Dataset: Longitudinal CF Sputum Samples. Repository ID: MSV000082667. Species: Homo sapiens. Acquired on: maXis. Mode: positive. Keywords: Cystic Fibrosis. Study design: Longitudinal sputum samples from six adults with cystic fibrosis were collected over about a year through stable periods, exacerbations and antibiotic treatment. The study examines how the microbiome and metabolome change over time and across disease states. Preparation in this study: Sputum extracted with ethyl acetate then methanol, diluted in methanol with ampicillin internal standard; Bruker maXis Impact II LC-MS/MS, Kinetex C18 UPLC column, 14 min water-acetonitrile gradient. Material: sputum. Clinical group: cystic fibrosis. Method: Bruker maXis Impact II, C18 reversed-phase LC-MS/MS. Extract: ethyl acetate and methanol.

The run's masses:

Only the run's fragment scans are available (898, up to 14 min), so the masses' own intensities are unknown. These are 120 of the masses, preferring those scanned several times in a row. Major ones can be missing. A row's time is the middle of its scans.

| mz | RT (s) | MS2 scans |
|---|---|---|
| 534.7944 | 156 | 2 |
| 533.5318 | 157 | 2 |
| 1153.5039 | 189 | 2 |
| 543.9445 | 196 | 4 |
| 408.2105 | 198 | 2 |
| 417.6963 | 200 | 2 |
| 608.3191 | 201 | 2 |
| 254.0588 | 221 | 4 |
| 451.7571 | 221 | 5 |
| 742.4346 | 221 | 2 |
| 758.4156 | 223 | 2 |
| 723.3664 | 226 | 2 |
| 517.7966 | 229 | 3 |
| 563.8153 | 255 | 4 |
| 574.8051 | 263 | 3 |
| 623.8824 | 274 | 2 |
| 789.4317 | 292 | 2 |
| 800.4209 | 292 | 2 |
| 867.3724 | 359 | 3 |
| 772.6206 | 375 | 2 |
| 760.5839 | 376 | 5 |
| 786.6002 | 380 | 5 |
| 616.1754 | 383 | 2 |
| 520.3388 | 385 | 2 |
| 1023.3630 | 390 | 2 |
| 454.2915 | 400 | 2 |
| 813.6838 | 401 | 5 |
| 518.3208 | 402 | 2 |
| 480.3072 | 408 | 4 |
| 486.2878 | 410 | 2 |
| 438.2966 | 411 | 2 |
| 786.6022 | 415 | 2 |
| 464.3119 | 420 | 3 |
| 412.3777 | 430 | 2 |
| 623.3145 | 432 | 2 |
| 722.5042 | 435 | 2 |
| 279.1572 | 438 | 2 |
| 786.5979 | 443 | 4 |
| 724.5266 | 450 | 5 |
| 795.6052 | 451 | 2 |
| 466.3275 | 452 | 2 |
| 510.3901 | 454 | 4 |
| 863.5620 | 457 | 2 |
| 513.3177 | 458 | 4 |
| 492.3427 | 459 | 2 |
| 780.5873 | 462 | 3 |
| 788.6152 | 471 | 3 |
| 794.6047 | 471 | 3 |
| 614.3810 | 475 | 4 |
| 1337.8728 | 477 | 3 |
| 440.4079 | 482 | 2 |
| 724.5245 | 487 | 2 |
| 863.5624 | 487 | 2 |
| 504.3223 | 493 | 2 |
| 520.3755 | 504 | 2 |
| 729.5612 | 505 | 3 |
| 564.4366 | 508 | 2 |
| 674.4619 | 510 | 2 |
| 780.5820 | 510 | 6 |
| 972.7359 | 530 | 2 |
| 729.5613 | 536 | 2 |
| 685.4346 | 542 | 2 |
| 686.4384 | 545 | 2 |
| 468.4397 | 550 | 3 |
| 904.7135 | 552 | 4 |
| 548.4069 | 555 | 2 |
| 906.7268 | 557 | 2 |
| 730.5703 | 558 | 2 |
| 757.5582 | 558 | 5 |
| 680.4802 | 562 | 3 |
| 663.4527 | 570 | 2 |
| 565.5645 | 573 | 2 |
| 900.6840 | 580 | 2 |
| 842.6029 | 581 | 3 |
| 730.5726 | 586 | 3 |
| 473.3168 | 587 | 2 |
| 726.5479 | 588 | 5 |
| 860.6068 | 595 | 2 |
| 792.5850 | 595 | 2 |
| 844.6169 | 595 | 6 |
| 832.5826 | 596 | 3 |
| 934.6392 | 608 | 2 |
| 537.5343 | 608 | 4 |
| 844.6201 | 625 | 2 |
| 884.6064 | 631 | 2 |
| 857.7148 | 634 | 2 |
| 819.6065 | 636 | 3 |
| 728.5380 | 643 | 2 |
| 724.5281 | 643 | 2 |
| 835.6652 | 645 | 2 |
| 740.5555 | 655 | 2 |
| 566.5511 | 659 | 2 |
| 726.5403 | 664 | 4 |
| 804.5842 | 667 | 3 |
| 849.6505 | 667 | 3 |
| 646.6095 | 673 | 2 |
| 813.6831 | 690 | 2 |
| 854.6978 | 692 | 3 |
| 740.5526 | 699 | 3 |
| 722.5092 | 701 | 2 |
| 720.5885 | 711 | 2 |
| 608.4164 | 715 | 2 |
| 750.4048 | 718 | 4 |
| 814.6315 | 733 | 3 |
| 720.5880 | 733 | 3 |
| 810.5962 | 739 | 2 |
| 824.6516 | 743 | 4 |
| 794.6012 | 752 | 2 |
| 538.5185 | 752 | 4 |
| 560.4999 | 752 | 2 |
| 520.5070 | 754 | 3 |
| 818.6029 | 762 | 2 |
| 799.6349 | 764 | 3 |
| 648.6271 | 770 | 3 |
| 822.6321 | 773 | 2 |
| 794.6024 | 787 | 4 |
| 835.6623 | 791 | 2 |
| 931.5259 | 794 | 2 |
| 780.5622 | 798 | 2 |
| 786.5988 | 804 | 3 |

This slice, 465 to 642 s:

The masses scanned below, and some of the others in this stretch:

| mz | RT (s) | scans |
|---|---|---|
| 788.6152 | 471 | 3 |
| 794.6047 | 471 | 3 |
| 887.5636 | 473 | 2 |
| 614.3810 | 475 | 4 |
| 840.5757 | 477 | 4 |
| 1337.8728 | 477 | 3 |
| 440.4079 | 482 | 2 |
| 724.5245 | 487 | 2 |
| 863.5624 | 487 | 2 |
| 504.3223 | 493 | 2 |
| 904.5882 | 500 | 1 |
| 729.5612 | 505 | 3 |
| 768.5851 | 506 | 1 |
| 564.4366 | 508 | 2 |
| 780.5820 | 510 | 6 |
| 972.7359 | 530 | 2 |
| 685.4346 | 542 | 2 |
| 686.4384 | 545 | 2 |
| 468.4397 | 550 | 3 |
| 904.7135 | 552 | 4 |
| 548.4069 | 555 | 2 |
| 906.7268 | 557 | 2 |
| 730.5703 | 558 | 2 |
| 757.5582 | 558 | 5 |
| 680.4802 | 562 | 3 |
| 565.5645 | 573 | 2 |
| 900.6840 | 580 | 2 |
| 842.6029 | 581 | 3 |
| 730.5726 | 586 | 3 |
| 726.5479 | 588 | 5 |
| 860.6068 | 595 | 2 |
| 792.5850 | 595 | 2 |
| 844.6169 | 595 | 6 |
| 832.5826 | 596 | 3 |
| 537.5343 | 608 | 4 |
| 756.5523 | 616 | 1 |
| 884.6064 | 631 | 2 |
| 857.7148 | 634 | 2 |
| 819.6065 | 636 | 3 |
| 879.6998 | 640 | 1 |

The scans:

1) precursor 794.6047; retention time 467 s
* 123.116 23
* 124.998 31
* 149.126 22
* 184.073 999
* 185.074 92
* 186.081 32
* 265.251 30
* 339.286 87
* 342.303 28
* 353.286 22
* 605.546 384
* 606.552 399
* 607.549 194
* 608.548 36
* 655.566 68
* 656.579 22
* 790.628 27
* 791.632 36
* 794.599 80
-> Best ion formula, uncertain: C44H86NNaO7P+. This ion alone may not settle the call. Estimated probability 0.65.

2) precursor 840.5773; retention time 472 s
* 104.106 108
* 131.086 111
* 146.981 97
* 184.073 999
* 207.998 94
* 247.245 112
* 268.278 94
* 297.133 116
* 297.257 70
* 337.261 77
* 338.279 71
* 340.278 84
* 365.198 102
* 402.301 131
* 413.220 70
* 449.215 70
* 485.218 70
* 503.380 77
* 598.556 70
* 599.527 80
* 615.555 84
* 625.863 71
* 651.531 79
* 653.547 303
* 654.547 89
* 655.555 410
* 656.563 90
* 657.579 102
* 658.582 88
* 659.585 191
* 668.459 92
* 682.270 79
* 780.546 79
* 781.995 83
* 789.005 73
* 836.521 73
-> Best ion formula, uncertain: C46H83NO10P+. Estimated probability 0.58. Likely class: Glycerophospholipids.
Peaks:
  780.546: C44H79NO8P+ loss of C2H4O2
  668.459: C37H67NO7P+
  657.579: C43H77O4+
  615.555: C37H75O6+
  598.556: C40H72NO2+
  413.220: C25H34O3P+
  402.301: C25H40NO3+
  338.279: C17H41NO3P+
  297.257: C22H33+
  297.133: C15H21O6+
  131.086: C10H11+
  104.106: C5H14NO+

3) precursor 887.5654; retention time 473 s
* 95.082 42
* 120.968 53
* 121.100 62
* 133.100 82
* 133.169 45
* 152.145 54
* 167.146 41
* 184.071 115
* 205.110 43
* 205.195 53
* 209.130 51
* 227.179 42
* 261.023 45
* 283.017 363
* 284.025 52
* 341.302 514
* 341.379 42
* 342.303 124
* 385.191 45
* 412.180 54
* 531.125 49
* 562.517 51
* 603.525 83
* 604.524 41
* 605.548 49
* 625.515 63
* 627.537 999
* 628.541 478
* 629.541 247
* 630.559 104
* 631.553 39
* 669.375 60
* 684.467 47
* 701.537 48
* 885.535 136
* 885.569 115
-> Ion C47H84O13P+, likely [M+H]+ of C47H83O13P; structure open. Estimated probability 0.75. Likely class: Glycerophospholipids. A better scan would help confirm this.
Peaks:
  669.375: C35H58O10P+
  627.537: C41H71O4+
  605.548: C39H73O4+
  341.379: C23H49O+
  341.302: C21H41O3+
  283.017: C15H8O4P+
  261.023: C9H9O9+
  227.179: C17H23+
  209.130: C9H22O3P+
  205.195: C15H25+
  133.100: C10H13+
  121.100: C9H13+
  120.968: C2H2O4P+

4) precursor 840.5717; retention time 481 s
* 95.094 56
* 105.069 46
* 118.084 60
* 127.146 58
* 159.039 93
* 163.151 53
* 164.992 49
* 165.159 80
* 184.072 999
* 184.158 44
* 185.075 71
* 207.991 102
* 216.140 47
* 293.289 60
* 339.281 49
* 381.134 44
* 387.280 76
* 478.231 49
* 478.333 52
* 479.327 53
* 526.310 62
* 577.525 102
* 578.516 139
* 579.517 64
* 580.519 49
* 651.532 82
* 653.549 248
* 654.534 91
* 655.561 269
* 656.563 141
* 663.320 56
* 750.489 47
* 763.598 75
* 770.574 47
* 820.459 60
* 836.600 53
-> Ion C46H83NO10P+, likely [M+H]+ of C46H82NO10P; structure open. Estimated probability 0.91. Likely class: Glycerophospholipids.
Peaks:
  578.516: C36H68NO4+
  577.525: C34H74O4P+
  526.310: C24H49NO9P+
  479.327: C28H48O4P+
  381.134: C22H21O6+
  105.069: C8H9+

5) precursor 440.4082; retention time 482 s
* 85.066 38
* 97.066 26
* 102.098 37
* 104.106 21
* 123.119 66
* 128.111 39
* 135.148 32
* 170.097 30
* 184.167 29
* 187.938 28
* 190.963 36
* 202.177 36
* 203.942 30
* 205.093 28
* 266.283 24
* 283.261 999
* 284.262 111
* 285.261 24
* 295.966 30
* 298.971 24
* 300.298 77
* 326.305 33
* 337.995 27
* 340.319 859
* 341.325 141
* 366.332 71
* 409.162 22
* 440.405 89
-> Ion C27H54NO3+, likely [M+H]+ of C27H53NO3; structure open. A better scan would help confirm this. Estimated probability 0.91.
Peaks:
  440.405: C27H54NO3+ precursor
  340.319: C21H42NO2+
  283.261: C18H35O2+
Ranked candidates for C27H53NO3 [M+H]+:
  18% CCCCCCCCCCCCCCCC(=O)OCCN1C(C)(C)CC(O)CC1(C)C (in silico)
  82% not listed

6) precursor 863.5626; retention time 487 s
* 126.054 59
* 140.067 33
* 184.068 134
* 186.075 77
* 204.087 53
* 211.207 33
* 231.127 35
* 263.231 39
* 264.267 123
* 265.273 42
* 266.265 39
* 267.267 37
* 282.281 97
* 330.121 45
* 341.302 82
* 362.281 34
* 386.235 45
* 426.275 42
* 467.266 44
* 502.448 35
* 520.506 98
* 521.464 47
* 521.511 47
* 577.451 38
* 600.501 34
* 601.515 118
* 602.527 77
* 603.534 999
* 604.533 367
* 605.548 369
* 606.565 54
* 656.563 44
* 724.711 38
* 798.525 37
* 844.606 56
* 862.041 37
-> Ion C45H84O13P+, likely [M+H]+ of C45H83O13P; structure open. Estimated probability 0.78. Likely class: Glycerophospholipids.
Peaks:
  605.548: C39H73O4+
  603.534: C39H71O4+
  601.515: C39H69O4+
  521.464: C30H66O4P+
  341.302: C21H41O3+

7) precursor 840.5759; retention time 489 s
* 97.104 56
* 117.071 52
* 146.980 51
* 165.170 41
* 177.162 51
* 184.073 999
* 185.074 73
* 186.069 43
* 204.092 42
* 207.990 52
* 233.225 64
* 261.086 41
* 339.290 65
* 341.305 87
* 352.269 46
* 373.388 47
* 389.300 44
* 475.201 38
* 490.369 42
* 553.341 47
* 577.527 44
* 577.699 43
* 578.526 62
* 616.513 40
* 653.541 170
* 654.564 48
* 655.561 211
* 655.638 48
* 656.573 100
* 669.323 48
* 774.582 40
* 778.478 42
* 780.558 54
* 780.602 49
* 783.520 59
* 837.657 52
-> Ion C46H83NO10P+, likely [M+H]+ of C46H82NO10P; structure open. Estimated probability 0.97. Likely class: Glycerophospholipids.
Peaks:
  783.520: C43H76O10P+ loss of C3H7N
  656.573: C39H79NO4P+
  655.638: C45H83O2+
  654.564: C39H76NO6+
  577.527: C34H74O4P+
  352.269: C17H38NO6+
  341.305: C21H41O3+
  339.290: C21H39O3+
  261.086: C11H18O5P+
  233.225: C17H29+
  177.162: C13H21+

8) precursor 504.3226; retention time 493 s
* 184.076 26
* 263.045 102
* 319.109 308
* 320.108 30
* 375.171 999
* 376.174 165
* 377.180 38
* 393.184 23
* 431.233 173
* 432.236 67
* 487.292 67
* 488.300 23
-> Tentatively CC(C)(C)c1cc2c(c(C(C)(C)C)c1)OP(=O)(O)Oc1c(cc(C(C)(C)C)cc1C(C)(C)C)C2 (C29H43O4P, [M+NH4]+). Estimated probability 0.61.
Peaks:
  487.292: C29H44O4P+ loss of NH3
  431.233: C25H36O4P+ loss of C4H11N
  375.171: C21H28O4P+
  319.109: C17H20O4P+
  263.045: C13H12O4P+
Ranked candidates for C29H43O4P [M+NH4]+:
  61% CC(C)(C)c1cc2c(c(C(C)(C)C)c1)OP(=O)(O)Oc1c(cc(C(C)(C)C)cc1C(C)(C)C)C2
  39% not listed

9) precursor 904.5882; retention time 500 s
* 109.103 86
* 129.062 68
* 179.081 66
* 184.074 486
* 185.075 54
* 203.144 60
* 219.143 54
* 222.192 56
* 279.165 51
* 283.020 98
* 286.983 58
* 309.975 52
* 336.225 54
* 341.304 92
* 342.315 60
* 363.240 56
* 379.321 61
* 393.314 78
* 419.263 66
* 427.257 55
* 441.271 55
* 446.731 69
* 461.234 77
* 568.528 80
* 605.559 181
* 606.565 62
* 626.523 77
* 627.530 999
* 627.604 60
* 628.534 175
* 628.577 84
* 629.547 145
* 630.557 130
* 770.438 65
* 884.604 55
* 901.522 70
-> [M+NH4]+ of PI 38:4, C47H83O13P (rule-based lipid annotation). Only the total of carbons and double bonds is known.
Peaks:
  629.547: C41H73O4+
  627.604: C43H79O2+
  568.528: C35H70NO4+
  419.263: C21H39O8+
  379.321: C24H43O3+
  342.315: C24H40N+
  341.304: C21H41O3+
  283.020: C8H12O9P+
  203.144: C14H19O+
  179.081: C7H16O3P+

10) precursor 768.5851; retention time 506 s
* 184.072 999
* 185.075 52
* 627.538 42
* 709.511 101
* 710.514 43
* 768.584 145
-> Formula C44H82NO7P ([M+H]+), rings plus double bonds: 5. No structure assigned.
Peaks:
  768.584: C44H83NO7P+ precursor
  709.511: C41H74O7P+ loss of C3H9N
  627.538: C41H71O4+

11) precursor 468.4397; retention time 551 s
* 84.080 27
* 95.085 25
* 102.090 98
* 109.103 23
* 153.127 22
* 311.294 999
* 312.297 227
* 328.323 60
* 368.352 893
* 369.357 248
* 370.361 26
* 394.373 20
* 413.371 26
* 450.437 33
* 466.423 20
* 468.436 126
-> [M+H]+ of C29H57NO3; a weak lead is CCCCCCCCCCCCCCCCCC(=O)OCCN1C(C)(C)CC(O)CC1(C)C or something close to it. Estimated probability 0.62. Likely class: Fatty Acyls.
Peaks:
  468.436: C29H58NO3+ precursor
  368.352: C23H46NO2+
  328.323: C20H42NO2+
  311.294: C20H39O2+
  102.090: C5H12NO+

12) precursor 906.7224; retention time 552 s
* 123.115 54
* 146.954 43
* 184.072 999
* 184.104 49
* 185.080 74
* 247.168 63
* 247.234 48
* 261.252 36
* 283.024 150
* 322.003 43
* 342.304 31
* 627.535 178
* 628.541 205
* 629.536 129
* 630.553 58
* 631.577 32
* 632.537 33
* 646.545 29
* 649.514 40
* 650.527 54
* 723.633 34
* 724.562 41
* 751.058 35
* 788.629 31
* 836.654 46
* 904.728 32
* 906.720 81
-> A weak lead: PC O-46:5, C54H100NO7P, [M+H]+. A better scan would help confirm this. Estimated probability 0.66.
Peaks:
  906.720: C54H101NO7P+ precursor
  836.654: C49H91NO7P+ loss of C5H10
  724.562: C42H79NO6P+
  650.527: C39H73NO4P+
  649.514: C36H74O7P+
  630.553: C37H77NO4P+
  628.541: C37H75NO4P+
  627.535: C41H71O4+
  247.168: C16H23O2+
  185.080: C9H13O4+
  123.115: C9H15+

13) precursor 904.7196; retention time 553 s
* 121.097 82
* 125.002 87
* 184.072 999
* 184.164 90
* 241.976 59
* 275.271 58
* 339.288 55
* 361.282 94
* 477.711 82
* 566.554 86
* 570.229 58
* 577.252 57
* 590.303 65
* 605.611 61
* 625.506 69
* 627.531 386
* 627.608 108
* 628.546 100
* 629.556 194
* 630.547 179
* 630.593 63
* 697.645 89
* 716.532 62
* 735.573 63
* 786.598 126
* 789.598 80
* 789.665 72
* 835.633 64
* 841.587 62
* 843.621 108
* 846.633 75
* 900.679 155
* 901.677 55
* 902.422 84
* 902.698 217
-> A weak lead: PC O-46:6, C54H98NO7P, [M+H]+. A better scan would help confirm this. Estimated probability 0.69.
Peaks:
  846.633: C50H89NO7P+ loss of C4H10
  735.573: C44H80O6P+
  716.532: C43H75NO5P+
  630.547: C40H72NO4+
  627.608: C43H79O2+
  627.531: C41H71O4+
  339.288: C21H39O3+
  275.271: C20H35+

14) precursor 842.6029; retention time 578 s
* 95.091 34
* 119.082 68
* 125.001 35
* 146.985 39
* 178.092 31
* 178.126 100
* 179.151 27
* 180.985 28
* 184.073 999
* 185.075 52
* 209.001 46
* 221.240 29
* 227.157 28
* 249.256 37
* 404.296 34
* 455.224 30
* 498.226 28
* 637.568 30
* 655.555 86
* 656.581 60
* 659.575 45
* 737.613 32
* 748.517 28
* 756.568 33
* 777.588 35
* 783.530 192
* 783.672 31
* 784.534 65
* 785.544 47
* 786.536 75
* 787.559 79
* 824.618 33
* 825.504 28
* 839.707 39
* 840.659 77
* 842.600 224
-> The ion is C48H86NNaO7P+. Estimated probability 0.92. Likely class: Glycerophospholipids. This ion alone may not settle the call.
Peaks:
  842.600: C48H86NNaO7P+ precursor
  786.536: C44H78NNaO7P+ loss of C4H8
  785.544: C45H79NaO7P+ loss of C3H7N
  783.530: C45H77NaO7P+ loss of C3H9N
  209.001: C9H6O4P+

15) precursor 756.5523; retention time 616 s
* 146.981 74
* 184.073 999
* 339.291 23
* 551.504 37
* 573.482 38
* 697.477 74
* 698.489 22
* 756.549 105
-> Ion C42H79NO8P+, likely [M+H]+ of C42H78NO8P; structure open. Estimated probability 0.95. Likely class: Glycerophospholipids.
Peaks:
  756.549: C42H79NO8P+ precursor
  697.477: C39H70O8P+ loss of C3H9N

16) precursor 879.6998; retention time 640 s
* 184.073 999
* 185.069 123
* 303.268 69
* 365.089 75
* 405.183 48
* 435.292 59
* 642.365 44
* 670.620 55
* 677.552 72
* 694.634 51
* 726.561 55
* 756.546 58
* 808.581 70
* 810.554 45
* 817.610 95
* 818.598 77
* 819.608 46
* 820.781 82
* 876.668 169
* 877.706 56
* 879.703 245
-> Likely the lipid PC O-44:5 (C52H96NO7P, [M+H]+). The selected precursor is its M+1 isotope peak. Estimated probability 0.73.

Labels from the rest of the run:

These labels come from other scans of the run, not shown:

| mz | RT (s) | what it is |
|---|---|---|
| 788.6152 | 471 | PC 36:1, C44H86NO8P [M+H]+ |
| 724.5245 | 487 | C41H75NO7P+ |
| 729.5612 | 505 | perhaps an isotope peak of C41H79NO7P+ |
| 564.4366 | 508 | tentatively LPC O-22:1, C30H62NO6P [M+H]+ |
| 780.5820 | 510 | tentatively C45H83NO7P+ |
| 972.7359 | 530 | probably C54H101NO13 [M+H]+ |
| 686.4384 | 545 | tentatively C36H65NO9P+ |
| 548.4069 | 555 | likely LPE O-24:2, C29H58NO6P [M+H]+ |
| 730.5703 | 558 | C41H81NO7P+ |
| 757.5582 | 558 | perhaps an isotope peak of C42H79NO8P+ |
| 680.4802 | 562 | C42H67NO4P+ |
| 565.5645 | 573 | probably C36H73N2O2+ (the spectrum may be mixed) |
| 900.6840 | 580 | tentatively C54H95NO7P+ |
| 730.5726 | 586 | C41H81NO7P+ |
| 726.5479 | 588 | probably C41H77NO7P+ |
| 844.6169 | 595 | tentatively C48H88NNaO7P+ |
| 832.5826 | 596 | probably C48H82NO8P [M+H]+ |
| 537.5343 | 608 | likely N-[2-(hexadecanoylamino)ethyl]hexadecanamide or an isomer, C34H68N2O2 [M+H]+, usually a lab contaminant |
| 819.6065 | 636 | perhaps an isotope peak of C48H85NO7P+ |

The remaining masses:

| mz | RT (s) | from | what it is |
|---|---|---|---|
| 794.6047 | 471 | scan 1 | tentatively C44H86NNaO7P+ |
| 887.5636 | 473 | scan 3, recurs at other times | probably C47H83O13P [M+H]+ (perhaps background, or a peak's tail) |
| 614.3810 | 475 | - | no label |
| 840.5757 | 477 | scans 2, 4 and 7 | probably C46H82NO10P [M+H]+ |
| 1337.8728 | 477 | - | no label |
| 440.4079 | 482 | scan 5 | probably C27H53NO3 [M+H]+ |
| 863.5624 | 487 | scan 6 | probably C45H83O13P [M+H]+ |
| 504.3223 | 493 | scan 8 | tentatively CC(C)(C)c1cc2c(c(C(C)(C)C)c1)OP(=O)(O)Oc1c(cc(C(C)(C)C)cc1C(C)(C)C)C2, C29H43O4P [M+NH4]+, usually a lab contaminant |
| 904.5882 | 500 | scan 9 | PI 38:4, C47H83O13P [M+NH4]+ |
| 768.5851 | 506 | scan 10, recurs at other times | probably C44H82NO7P [M+H]+ (perhaps background, or a peak's tail) |
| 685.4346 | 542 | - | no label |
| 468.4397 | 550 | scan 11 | tentatively CCCCCCCCCCCCCCCCCC(=O)OCCN1C(C)(C)CC(O)CC1(C)C or an isomer, C29H57NO3 [M+H]+, usually a lab contaminant |
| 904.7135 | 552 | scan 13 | tentatively PC O-46:6, C54H98NO7P [M+H]+ |
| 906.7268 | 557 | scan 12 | tentatively PC O-46:5, C54H100NO7P [M+H]+ |
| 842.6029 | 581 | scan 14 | probably C48H86NNaO7P+ |
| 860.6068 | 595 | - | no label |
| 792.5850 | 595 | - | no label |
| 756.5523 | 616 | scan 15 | probably C42H78NO8P [M+H]+ |
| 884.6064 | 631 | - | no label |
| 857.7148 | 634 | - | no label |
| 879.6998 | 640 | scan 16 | perhaps an isotope peak of C52H97NO7P+ |